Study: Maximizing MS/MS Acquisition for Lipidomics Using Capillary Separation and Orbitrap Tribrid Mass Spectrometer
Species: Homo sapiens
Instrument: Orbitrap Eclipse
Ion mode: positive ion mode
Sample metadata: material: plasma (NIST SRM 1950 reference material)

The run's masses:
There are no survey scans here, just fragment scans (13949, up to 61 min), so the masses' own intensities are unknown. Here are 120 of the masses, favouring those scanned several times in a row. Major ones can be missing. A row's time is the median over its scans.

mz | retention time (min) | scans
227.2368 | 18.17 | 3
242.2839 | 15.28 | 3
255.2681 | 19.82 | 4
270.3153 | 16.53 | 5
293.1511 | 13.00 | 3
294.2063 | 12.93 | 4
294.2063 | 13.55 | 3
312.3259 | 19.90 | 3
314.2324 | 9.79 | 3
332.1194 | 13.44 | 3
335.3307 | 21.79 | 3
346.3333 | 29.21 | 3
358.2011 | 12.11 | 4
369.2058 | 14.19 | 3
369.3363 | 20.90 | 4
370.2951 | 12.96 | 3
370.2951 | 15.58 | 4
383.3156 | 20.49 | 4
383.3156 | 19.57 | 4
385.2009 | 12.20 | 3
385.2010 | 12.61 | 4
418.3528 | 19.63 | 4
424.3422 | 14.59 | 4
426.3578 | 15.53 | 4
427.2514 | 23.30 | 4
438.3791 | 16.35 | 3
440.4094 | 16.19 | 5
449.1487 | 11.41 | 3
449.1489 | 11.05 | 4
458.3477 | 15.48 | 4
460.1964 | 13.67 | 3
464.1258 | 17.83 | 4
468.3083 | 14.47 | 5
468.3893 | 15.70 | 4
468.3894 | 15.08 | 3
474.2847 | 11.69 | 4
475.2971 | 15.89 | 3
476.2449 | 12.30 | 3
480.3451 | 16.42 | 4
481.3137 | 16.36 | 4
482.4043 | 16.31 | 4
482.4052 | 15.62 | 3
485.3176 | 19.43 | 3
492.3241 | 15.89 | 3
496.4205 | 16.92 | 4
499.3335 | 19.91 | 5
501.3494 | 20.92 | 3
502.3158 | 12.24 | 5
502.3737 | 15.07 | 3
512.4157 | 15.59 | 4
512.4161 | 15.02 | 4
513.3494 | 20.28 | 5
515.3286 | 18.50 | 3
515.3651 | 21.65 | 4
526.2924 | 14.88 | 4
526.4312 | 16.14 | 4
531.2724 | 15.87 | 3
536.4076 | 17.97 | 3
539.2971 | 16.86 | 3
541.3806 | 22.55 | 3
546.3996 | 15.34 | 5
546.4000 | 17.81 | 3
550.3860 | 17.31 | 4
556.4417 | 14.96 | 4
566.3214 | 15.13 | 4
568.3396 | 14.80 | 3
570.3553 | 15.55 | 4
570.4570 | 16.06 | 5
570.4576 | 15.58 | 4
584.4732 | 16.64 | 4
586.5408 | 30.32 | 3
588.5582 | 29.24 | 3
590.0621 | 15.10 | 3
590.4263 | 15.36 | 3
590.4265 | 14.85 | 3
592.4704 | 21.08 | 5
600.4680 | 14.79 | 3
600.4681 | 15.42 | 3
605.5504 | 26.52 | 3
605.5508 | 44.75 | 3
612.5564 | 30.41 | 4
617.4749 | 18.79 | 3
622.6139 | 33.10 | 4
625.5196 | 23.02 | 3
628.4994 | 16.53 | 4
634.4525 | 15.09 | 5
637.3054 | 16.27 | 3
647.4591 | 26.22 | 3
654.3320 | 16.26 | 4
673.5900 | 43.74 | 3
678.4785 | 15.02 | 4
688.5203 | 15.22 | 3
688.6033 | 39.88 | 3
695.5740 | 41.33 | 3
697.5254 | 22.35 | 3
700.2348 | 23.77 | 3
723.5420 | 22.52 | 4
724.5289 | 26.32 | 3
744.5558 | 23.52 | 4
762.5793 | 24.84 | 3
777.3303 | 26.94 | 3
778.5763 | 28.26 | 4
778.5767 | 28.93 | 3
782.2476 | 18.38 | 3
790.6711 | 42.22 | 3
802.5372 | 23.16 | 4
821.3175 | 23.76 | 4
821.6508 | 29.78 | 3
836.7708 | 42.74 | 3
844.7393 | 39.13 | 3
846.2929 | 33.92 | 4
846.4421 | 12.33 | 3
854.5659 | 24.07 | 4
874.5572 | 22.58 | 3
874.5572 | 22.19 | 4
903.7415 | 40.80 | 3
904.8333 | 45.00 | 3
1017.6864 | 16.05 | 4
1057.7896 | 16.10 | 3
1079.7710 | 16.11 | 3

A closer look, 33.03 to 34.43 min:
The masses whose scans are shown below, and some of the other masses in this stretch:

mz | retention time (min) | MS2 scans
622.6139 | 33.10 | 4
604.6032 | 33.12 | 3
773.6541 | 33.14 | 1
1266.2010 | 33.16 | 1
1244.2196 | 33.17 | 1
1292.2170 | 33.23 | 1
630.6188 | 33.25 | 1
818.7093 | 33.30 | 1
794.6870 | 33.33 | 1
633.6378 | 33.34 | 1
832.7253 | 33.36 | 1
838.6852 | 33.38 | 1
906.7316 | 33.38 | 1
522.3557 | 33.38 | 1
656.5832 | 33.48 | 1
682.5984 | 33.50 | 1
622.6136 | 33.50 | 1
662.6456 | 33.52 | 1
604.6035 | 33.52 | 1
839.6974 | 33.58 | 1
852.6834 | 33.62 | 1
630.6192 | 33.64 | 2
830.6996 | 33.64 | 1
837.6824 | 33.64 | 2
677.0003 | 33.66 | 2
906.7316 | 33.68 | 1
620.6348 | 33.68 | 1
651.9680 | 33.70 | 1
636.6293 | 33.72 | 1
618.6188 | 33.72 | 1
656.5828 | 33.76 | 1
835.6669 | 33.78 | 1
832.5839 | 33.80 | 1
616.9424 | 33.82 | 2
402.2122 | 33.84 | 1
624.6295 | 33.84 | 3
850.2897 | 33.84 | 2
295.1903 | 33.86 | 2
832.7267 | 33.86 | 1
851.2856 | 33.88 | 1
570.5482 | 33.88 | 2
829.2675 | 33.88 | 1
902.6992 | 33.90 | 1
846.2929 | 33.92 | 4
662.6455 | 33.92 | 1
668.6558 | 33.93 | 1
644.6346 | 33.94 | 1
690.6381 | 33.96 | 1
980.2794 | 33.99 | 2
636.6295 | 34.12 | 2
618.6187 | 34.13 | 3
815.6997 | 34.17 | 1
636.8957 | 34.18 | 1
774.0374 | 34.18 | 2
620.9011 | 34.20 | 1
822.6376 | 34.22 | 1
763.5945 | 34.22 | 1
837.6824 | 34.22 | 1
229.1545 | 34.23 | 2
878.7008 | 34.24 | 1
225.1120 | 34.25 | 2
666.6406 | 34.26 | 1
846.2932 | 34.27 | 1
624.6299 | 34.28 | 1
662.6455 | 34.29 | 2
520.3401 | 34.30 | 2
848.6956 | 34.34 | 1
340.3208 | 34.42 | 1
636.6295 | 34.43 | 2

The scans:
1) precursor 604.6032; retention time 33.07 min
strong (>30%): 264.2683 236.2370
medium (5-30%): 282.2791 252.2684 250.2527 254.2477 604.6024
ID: Fragments are those of a ceramide. Mass fits Cer 40:1;O2, C40H79NO3, as [M+H-H2O]+.
Annotated peaks: m/z 604.6024 C40H78NO2+ precursor; m/z 282.2791 C18H36NO+; m/z 264.2683 C18H34N+; m/z 254.2477 C16H32NO+; m/z 252.2684 C17H34N+; m/z 250.2527 C17H32N+; m/z 236.2370 C16H30N+

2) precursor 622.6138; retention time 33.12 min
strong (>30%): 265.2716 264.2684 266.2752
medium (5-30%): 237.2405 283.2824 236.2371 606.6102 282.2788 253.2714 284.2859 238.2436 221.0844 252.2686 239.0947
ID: Comes out with scan 1, and the two masses fit one molecule, C40H79NO3, as [M+H-H2O]+ there and [M+H]+ here. [M+H]+ of Cer 18:1;O2/22:0, C40H79NO3 (rule-based lipid annotation).
Annotated peaks: m/z 282.2788 C18H36NO+; m/z 264.2684 C18H34N+; m/z 252.2686 C17H34N+; m/z 236.2371 C16H30N+

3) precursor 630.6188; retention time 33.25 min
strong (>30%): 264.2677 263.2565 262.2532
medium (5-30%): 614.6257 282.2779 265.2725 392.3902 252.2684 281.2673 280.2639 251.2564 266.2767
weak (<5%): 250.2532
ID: Cer 42:2;O2, C42H81NO3, [M+H-H2O]+; ceramide by its class-specific fragments.
Annotated peaks: m/z 282.2779 C18H36NO+; m/z 264.2677 C18H34N+; m/z 262.2532 C18H32N+; m/z 252.2684 C17H34N+; m/z 250.2532 C17H32N+

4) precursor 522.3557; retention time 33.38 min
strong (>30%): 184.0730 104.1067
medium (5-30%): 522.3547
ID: Composition C26H53NO7P+; not identified further.
Annotated peaks: m/z 522.3547 C26H53NO7P+ precursor; m/z 184.0730 C5H15NO4P+; m/z 104.1067 C5H14NO+

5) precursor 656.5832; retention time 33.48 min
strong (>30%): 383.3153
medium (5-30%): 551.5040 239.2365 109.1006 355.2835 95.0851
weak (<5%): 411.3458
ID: Composition C39H78NO6+; not identified further. Likely class: Glycerolipids.
Annotated peaks: m/z 551.5040 C38H65NO+•; m/z 411.3458 C25H47O4+; m/z 383.3153 C23H43O4+; m/z 355.2835 C21H39O4+; m/z 239.2365 C16H31O+; m/z 109.1006 C8H13+; m/z 95.0851 C7H11+

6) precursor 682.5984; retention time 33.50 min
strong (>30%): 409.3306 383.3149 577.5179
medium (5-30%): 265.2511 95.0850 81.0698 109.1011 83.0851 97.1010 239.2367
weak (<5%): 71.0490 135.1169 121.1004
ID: Ion C41H80NO6+, likely [M+NH4]+ of C41H76O6; structure open.
Annotated peaks: m/z 577.5179 C37H69O4+; m/z 409.3306 C25H45O4+; m/z 383.3149 C23H43O4+; m/z 265.2511 C18H33O+; m/z 239.2367 C16H31O+; m/z 135.1169 C10H15+; m/z 121.1004 C9H13+; m/z 109.1011 C8H13+; m/z 97.1010 C7H13+; m/z 95.0850 C7H11+; m/z 83.0851 C6H11+; m/z 81.0698 C6H9+; m/z 71.0490 C4H7O+

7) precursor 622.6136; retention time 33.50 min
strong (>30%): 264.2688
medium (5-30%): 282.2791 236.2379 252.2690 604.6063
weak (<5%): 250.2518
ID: [M+H]+ of Cer 18:1;O2/22:0, C40H79NO3 (rule-based lipid annotation). Double-bond positions are not determined.
Annotated peaks: m/z 282.2791 C18H36NO+; m/z 264.2688 C18H34N+; m/z 250.2518 C17H32N+

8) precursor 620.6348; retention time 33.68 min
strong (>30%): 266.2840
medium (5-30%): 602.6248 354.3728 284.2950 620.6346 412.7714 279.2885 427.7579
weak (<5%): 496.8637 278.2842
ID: Composition C41H82NO2+; not identified further. Likely class: Sphingolipids.
Possible structures for C41H81NO2 [M+H]+ (probability): CCCCCCCCCCCCCC=CC(O)C(C)NC(=O)CCCCCCCCCCCCCCCCCCCCCC (in silico), p=21%; not listed, p=79%
Annotated peaks: m/z 620.6346 C41H82NO2+ precursor; m/z 354.3728 C23H48NO+; m/z 284.2950 C18H38NO+; m/z 278.2842 C19H36N+; m/z 266.2840 C18H36N+

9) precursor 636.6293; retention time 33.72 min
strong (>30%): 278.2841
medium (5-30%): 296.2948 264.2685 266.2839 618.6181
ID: Ion C41H82NO3+, likely [M+H]+ of C41H81NO3; structure open.
Annotated peaks: m/z 618.6181 C41H80NO2+ (loss of H2O); m/z 296.2948 C19H38NO+; m/z 278.2841 C19H36N+; m/z 266.2839 C18H36N+; m/z 264.2685 C18H34N+

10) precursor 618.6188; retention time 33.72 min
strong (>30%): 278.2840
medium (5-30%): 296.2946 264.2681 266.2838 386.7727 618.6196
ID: Comes out with scan 9, and together they fit one molecule, C41H81NO3, as [M+H]+ there and [M+H-H2O]+ here. So this ion is probably C41H80NO2+.
Annotated peaks: m/z 618.6196 C41H80NO2+ precursor; m/z 296.2946 C19H38NO+; m/z 278.2840 C19H36N+; m/z 266.2838 C18H36N+; m/z 264.2681 C18H34N+

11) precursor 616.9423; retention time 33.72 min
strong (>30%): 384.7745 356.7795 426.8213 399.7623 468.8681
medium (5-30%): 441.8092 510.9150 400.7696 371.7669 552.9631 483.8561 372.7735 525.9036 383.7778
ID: Reads as inorganic or metal-containing ion.

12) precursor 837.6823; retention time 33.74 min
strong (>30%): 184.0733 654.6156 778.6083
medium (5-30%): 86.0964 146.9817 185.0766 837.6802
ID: Composition C47H95N2NaO6P+; not identified further. Likely class: Sphingolipids.
Annotated peaks: m/z 837.6802 C47H95N2NaO6P+ precursor; m/z 778.6083 C44H86NNaO6P+ (loss of C3H9N); m/z 146.9817 C2H5NaO4P+; m/z 86.0964 C5H12N+

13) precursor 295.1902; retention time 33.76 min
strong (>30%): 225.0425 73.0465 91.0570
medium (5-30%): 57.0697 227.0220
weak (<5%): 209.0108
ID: Reads as siloxane background ion.

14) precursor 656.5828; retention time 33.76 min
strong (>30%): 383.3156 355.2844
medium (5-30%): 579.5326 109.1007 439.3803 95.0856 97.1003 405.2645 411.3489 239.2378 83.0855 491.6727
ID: Ion C39H78NO6+, likely [M+NH4]+ of C39H74O6; structure open.
Annotated peaks: m/z 579.5326 C37H71O4+ (loss of C2H7NO2); m/z 383.3156 C23H43O4+; m/z 355.2844 C21H39O4+; m/z 109.1007 C8H13+; m/z 97.1003 C7H13+; m/z 95.0856 C7H11+; m/z 83.0855 C6H11+

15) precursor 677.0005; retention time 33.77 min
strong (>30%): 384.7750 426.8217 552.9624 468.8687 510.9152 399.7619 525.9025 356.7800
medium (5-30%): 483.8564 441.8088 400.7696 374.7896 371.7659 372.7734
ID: Reads as inorganic or metal-containing ion.

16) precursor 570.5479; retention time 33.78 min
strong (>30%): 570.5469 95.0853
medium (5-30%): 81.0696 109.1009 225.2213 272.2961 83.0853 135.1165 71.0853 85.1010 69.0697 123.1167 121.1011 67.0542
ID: Fragments with one fitting formula: 135.1165 C10H15+, 123.1167 C9H15+, 121.1011 C9H13+, 109.1009 C8H13+, 95.0853 C7H11+, 85.1010 C6H13+, 83.0853 C6H11+, 81.0696 C6H9+, 71.0853 C5H11+, 69.0697 C5H9+, 67.0542 C5H7+. No confident formula. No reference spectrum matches.

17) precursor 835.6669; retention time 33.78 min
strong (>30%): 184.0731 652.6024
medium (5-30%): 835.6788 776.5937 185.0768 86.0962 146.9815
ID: Tentative composition C47H93N2NaO6P+.
Annotated peaks: m/z 652.6024 C44H78NO2+; m/z 146.9815 C2H5NaO4P+; m/z 86.0962 C5H12N+

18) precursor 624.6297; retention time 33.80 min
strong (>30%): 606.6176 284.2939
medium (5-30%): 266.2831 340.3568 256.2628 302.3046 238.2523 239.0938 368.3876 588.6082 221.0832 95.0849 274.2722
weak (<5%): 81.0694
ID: Lipid Cer 40:0;O2 (C40H81NO3, [M+H]+), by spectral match.
Annotated peaks: m/z 606.6176 C40H80NO2+ (loss of H2O); m/z 588.6082 C40H78NO+ (loss of 2 H2O); m/z 368.3876 C24H50NO+; m/z 340.3568 C22H46NO+; m/z 302.3046 C18H40NO2+; m/z 284.2939 C18H38NO+; m/z 266.2831 C18H36N+; m/z 256.2628 C16H34NO+; m/z 238.2523 C16H32N+; m/z 95.0849 C7H11+

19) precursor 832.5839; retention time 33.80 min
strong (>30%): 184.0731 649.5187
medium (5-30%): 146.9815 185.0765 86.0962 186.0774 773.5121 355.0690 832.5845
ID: Tentative composition C46H84NNaO8P+. Likely class: Glycerophospholipids.
Annotated peaks: m/z 832.5845 C46H84NNaO8P+ precursor; m/z 649.5187 C43H69O4+; m/z 146.9815 C2H5NaO4P+; m/z 86.0962 C5H12N+

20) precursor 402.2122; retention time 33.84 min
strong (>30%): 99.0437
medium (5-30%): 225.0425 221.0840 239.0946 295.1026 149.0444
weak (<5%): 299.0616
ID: Reads as siloxane background ion.

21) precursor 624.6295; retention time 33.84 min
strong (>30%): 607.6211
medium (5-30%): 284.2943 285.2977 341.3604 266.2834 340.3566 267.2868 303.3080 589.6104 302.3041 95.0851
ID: Composition C40H82NO3+; not identified further.

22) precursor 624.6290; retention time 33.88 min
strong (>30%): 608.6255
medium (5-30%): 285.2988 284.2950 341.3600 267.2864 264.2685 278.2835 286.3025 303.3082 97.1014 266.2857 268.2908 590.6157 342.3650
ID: Composition C40H82NO3+; not identified further. A better scan would help confirm this. Much of the strong signal is not assigned to this ion.

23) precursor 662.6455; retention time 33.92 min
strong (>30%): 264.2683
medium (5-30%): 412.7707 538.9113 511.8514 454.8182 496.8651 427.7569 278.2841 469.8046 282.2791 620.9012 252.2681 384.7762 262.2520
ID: Cer 18:1;O2/25:1, C43H83NO3, [M+H]+; ceramide by its class-specific fragments.
Annotated peaks: m/z 282.2791 C18H36NO+; m/z 278.2841 C19H36N+; m/z 264.2683 C18H34N+; m/z 262.2520 C18H32N+; m/z 252.2681 C17H34N+

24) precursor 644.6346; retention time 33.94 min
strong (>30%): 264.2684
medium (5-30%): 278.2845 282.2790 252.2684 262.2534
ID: Elutes with scan 23, and the two masses fit one molecule, C43H83NO3, as [M+H]+ there and [M+H-H2O]+ here. Fragments are those of a ceramide. Mass fits Cer 18:1;O2/25:1, C43H83NO3, as [M+H-H2O]+.
Annotated peaks: m/z 282.2790 C18H36NO+; m/z 278.2845 C19H36N+; m/z 264.2684 C18H34N+; m/z 252.2684 C17H34N+

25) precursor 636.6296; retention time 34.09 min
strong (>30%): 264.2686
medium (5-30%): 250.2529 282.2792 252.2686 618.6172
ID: Level 3: Cer 18:1;O2/23:0 | C41H81NO3 | [M+H]+.
Annotated peaks: m/z 618.6172 C41H80NO2+ (loss of H2O); m/z 282.2792 C18H36NO+; m/z 264.2686 C18H34N+; m/z 252.2686 C17H34N+; m/z 250.2529 C17H32N+

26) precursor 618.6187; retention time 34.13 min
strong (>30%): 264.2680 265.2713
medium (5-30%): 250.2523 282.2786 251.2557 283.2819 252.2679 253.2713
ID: Comes out with scan 25, and together they fit one molecule, C41H81NO3, as [M+H]+ there and [M+H-H2O]+ here. Lipid: Cer 18:1;O2/23:0 (C41H81NO3, [M+H-H2O]+). Double-bond positions are not determined.
Annotated peaks: m/z 282.2786 C18H36NO+; m/z 264.2680 C18H34N+; m/z 252.2679 C17H34N+; m/z 250.2523 C17H32N+

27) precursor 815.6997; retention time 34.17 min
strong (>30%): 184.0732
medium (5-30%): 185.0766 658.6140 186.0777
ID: Lipid: SM 42:1;O2 (C47H95N2O6P, [M+H]+). Sum composition; the individual chains are not resolved.
Annotated peaks: m/z 184.0732 C5H15NO4P+

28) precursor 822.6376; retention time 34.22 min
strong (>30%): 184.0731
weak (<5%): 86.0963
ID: [M+H]+ of PC O-40:5, C48H88NO7P (rule-based lipid annotation).
Annotated peaks: m/z 184.0731 C5H15NO4P+; m/z 86.0963 C5H12N+

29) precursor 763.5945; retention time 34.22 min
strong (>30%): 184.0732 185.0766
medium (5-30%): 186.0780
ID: Tentative composition C41H84N2O8P+.
Annotated peaks: m/z 184.0732 C5H15NO4P+

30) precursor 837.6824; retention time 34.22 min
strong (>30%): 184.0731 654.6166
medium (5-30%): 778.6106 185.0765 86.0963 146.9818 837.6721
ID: Composition C47H95N2NaO6P+; not identified further. Likely class: Sphingolipids.
Annotated peaks: m/z 837.6721 C47H95N2NaO6P+ precursor; m/z 654.6166 C44H80NO2+; m/z 146.9818 C2H5NaO4P+; m/z 86.0963 C5H12N+

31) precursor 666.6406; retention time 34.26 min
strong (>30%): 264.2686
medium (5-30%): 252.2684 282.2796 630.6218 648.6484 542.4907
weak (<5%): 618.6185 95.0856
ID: Tentatively the lipid Cer 42:1;O3 (C42H83NO4, [M+H]+).
Annotated peaks: m/z 618.6185 C41H80NO2+ (loss of CH4O2); m/z 264.2686 C18H34N+; m/z 252.2684 C17H34N+; m/z 95.0856 C7H11+

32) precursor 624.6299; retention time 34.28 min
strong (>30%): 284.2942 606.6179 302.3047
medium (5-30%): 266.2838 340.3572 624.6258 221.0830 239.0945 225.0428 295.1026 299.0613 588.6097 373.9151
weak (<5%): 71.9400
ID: [M+H]+ of C40H81NO3. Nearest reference: Cer 40:0;O2; the fit is partial. Sum composition; the individual chains are not resolved.
Annotated peaks: m/z 624.6258 C40H82NO3+ precursor; m/z 606.6179 C40H80NO2+ (loss of H2O); m/z 340.3572 C22H46NO+; m/z 302.3047 C18H40NO2+; m/z 284.2942 C18H38NO+; m/z 266.2838 C18H36N+

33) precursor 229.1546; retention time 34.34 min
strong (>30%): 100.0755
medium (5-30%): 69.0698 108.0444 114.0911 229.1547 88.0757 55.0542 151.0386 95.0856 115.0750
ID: Tentative composition C11H21N2O3+.
Annotated peaks: m/z 229.1547 C11H21N2O3+ precursor; m/z 115.0750 C6H11O2+; m/z 114.0911 C6H12NO+; m/z 108.0444 C6H6NO+; m/z 100.0755 C5H10NO+; m/z 95.0856 C7H11+; m/z 88.0757 C4H10NO+; m/z 69.0698 C5H9+; m/z 55.0542 C4H7+

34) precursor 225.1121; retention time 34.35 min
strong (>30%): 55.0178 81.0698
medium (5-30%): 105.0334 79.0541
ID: Composition C12H17O4+; not identified further.
Annotated peaks: m/z 105.0334 C7H5O+; m/z 81.0698 C6H9+; m/z 79.0541 C6H7+; m/z 55.0178 C3H3O+

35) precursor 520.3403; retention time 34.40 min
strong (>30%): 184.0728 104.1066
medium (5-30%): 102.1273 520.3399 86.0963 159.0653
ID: Level 3: LPC 18:2 | C26H50NO7P | [M+H]+. The chain is known only by its carbons and double bonds.
Annotated peaks: m/z 520.3399 C26H51NO7P+ precursor; m/z 184.0728 C5H15NO4P+; m/z 159.0653 C7H11O4+; m/z 104.1066 C5H14NO+; m/z 102.1273 C6H16N+; m/z 86.0963 C5H12N+

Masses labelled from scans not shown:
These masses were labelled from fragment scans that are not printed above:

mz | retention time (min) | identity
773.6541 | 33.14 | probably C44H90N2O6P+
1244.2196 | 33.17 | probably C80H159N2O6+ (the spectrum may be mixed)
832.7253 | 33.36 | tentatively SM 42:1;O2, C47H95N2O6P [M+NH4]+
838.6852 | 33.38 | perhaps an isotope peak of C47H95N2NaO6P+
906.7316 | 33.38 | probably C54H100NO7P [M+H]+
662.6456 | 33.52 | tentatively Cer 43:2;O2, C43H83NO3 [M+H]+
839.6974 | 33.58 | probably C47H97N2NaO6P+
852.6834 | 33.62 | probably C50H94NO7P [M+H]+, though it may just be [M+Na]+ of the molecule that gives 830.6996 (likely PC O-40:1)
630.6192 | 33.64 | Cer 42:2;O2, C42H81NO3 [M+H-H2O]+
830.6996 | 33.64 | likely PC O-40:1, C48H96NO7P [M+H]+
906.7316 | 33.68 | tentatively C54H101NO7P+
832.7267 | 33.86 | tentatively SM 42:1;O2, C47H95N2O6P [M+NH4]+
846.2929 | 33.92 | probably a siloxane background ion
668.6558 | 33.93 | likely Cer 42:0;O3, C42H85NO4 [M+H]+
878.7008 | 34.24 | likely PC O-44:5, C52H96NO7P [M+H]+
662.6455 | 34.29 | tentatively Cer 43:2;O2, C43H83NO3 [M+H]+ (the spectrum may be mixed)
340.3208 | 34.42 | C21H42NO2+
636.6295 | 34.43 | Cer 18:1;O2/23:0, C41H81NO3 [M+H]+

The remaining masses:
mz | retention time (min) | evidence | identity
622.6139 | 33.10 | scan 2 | Cer 18:1;O2/22:0, C40H79NO3 [M+H]+
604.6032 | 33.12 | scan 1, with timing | probably [M+H-H2O]+ of the molecule that gives 622.6139 (Cer 18:1;O2/22:0)
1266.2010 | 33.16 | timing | probably [2M+Na]+ of the molecule that gives 622.6139 (Cer 18:1;O2/22:0)
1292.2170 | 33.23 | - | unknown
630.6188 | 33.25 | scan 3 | Cer 42:2;O2, C42H81NO3 [M+H-H2O]+
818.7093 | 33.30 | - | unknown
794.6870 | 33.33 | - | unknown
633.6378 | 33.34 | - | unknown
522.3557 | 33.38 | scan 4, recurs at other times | C26H53NO7P+ (perhaps background, or a peak's tail)
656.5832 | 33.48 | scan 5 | C39H78NO6+
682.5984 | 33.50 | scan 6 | probably C41H76O6 [M+NH4]+
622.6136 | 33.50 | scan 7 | Cer 18:1;O2/22:0, C40H79NO3 [M+H]+
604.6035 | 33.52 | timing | probably [M+H-H2O]+ of the molecule that gives 622.6136 (Cer 18:1;O2/22:0)
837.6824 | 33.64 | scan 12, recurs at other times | C47H95N2NaO6P+ (perhaps background, or a peak's tail)
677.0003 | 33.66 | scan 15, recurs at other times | probably an inorganic or metal-containing ion (perhaps background, or a peak's tail)
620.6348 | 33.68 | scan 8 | C41H82NO2+
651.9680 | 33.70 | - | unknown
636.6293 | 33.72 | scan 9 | probably C41H81NO3 [M+H]+
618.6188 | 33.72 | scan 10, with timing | probably [M+H-H2O]+ of the molecule that gives 636.6293 (C41H81NO3)
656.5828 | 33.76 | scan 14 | probably C39H74O6 [M+NH4]+
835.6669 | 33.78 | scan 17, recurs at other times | tentatively C47H93N2NaO6P+ (perhaps background, or a peak's tail)
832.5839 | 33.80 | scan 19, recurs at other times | tentatively C46H84NNaO8P+ (perhaps background, or a peak's tail)
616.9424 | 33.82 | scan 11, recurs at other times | probably an inorganic or metal-containing ion (perhaps background, or a peak's tail)
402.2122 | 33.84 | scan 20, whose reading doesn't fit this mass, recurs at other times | unknown (perhaps background, or a peak's tail)
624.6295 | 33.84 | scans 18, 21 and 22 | putatively Cer 40:0;O2, C40H81NO3 [M+H]+
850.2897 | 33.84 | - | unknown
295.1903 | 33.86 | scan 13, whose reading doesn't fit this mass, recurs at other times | unknown (perhaps background, or a peak's tail)
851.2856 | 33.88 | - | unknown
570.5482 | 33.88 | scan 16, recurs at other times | unknown (perhaps background, or a peak's tail)
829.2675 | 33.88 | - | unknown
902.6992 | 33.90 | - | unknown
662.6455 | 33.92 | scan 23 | Cer 18:1;O2/25:1, C43H83NO3 [M+H]+
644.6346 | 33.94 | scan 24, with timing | probably [M+H-H2O]+ of the molecule that gives 662.6455 (Cer 18:1;O2/25:1)
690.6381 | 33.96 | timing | probably [M+Na]+ of the molecule that gives 668.6558 (likely Cer 42:0;O3)
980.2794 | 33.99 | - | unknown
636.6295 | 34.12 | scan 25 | Cer 18:1;O2/23:0, C41H81NO3 [M+H]+
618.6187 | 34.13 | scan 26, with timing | probably [M+H-H2O]+ of the molecule that gives 636.6295 (Cer 18:1;O2/23:0)
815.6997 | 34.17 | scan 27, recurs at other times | SM 42:1;O2, C47H95N2O6P [M+H]+ (perhaps background, or a peak's tail)
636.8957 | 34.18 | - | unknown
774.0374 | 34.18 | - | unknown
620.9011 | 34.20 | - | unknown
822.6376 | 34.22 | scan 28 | PC O-40:5, C48H88NO7P [M+H]+
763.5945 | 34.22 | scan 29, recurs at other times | tentatively C41H84N2O8P+ (perhaps background, or a peak's tail)
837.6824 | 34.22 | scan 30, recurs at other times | C47H95N2NaO6P+ (perhaps background, or a peak's tail)
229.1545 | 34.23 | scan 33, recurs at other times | tentatively C11H21N2O3+ (perhaps background, or a peak's tail)
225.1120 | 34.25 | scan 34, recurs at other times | C12H17O4+ (perhaps background, or a peak's tail)
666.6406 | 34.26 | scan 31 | tentatively Cer 42:1;O3, C42H83NO4 [M+H]+
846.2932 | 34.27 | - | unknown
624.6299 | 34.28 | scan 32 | tentatively Cer 40:0;O2 or an isomer, C40H81NO3 [M+H]+
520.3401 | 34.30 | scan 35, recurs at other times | LPC 18:2, C26H50NO7P [M+H]+ (perhaps background, or a peak's tail)
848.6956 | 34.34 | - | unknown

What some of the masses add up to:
- At 33.10 min, 3 masses probably come from one molecule, Cer 18:1;O2/22:0 (C40H79NO3): 622.6139 [M+H]+, 604.6032 [M+H-H2O]+ and 1266.2010 [2M+Na]+.
- At 33.50 min, 2 masses probably come from one molecule, Cer 18:1;O2/22:0 (C40H79NO3): 622.6136 [M+H]+ and 604.6035 [M+H-H2O]+.
- At 33.72 min, 2 masses probably come from one molecule, C41H81NO3: 636.6293 [M+H]+ and 618.6188 [M+H-H2O]+.
- At 33.92 min, 2 masses probably come from one molecule, Cer 18:1;O2/25:1 (C43H83NO3): 662.6455 [M+H]+ and 644.6346 [M+H-H2O]+.
- At 33.93 min, 2 masses probably come from one molecule, likely Cer 42:0;O3 (C42H85NO4): 668.6558 [M+H]+ and 690.6381 [M+Na]+.
- At 34.12 min, 2 masses probably come from one molecule, Cer 18:1;O2/23:0 (C41H81NO3): 636.6295 [M+H]+ and 618.6187 [M+H-H2O]+.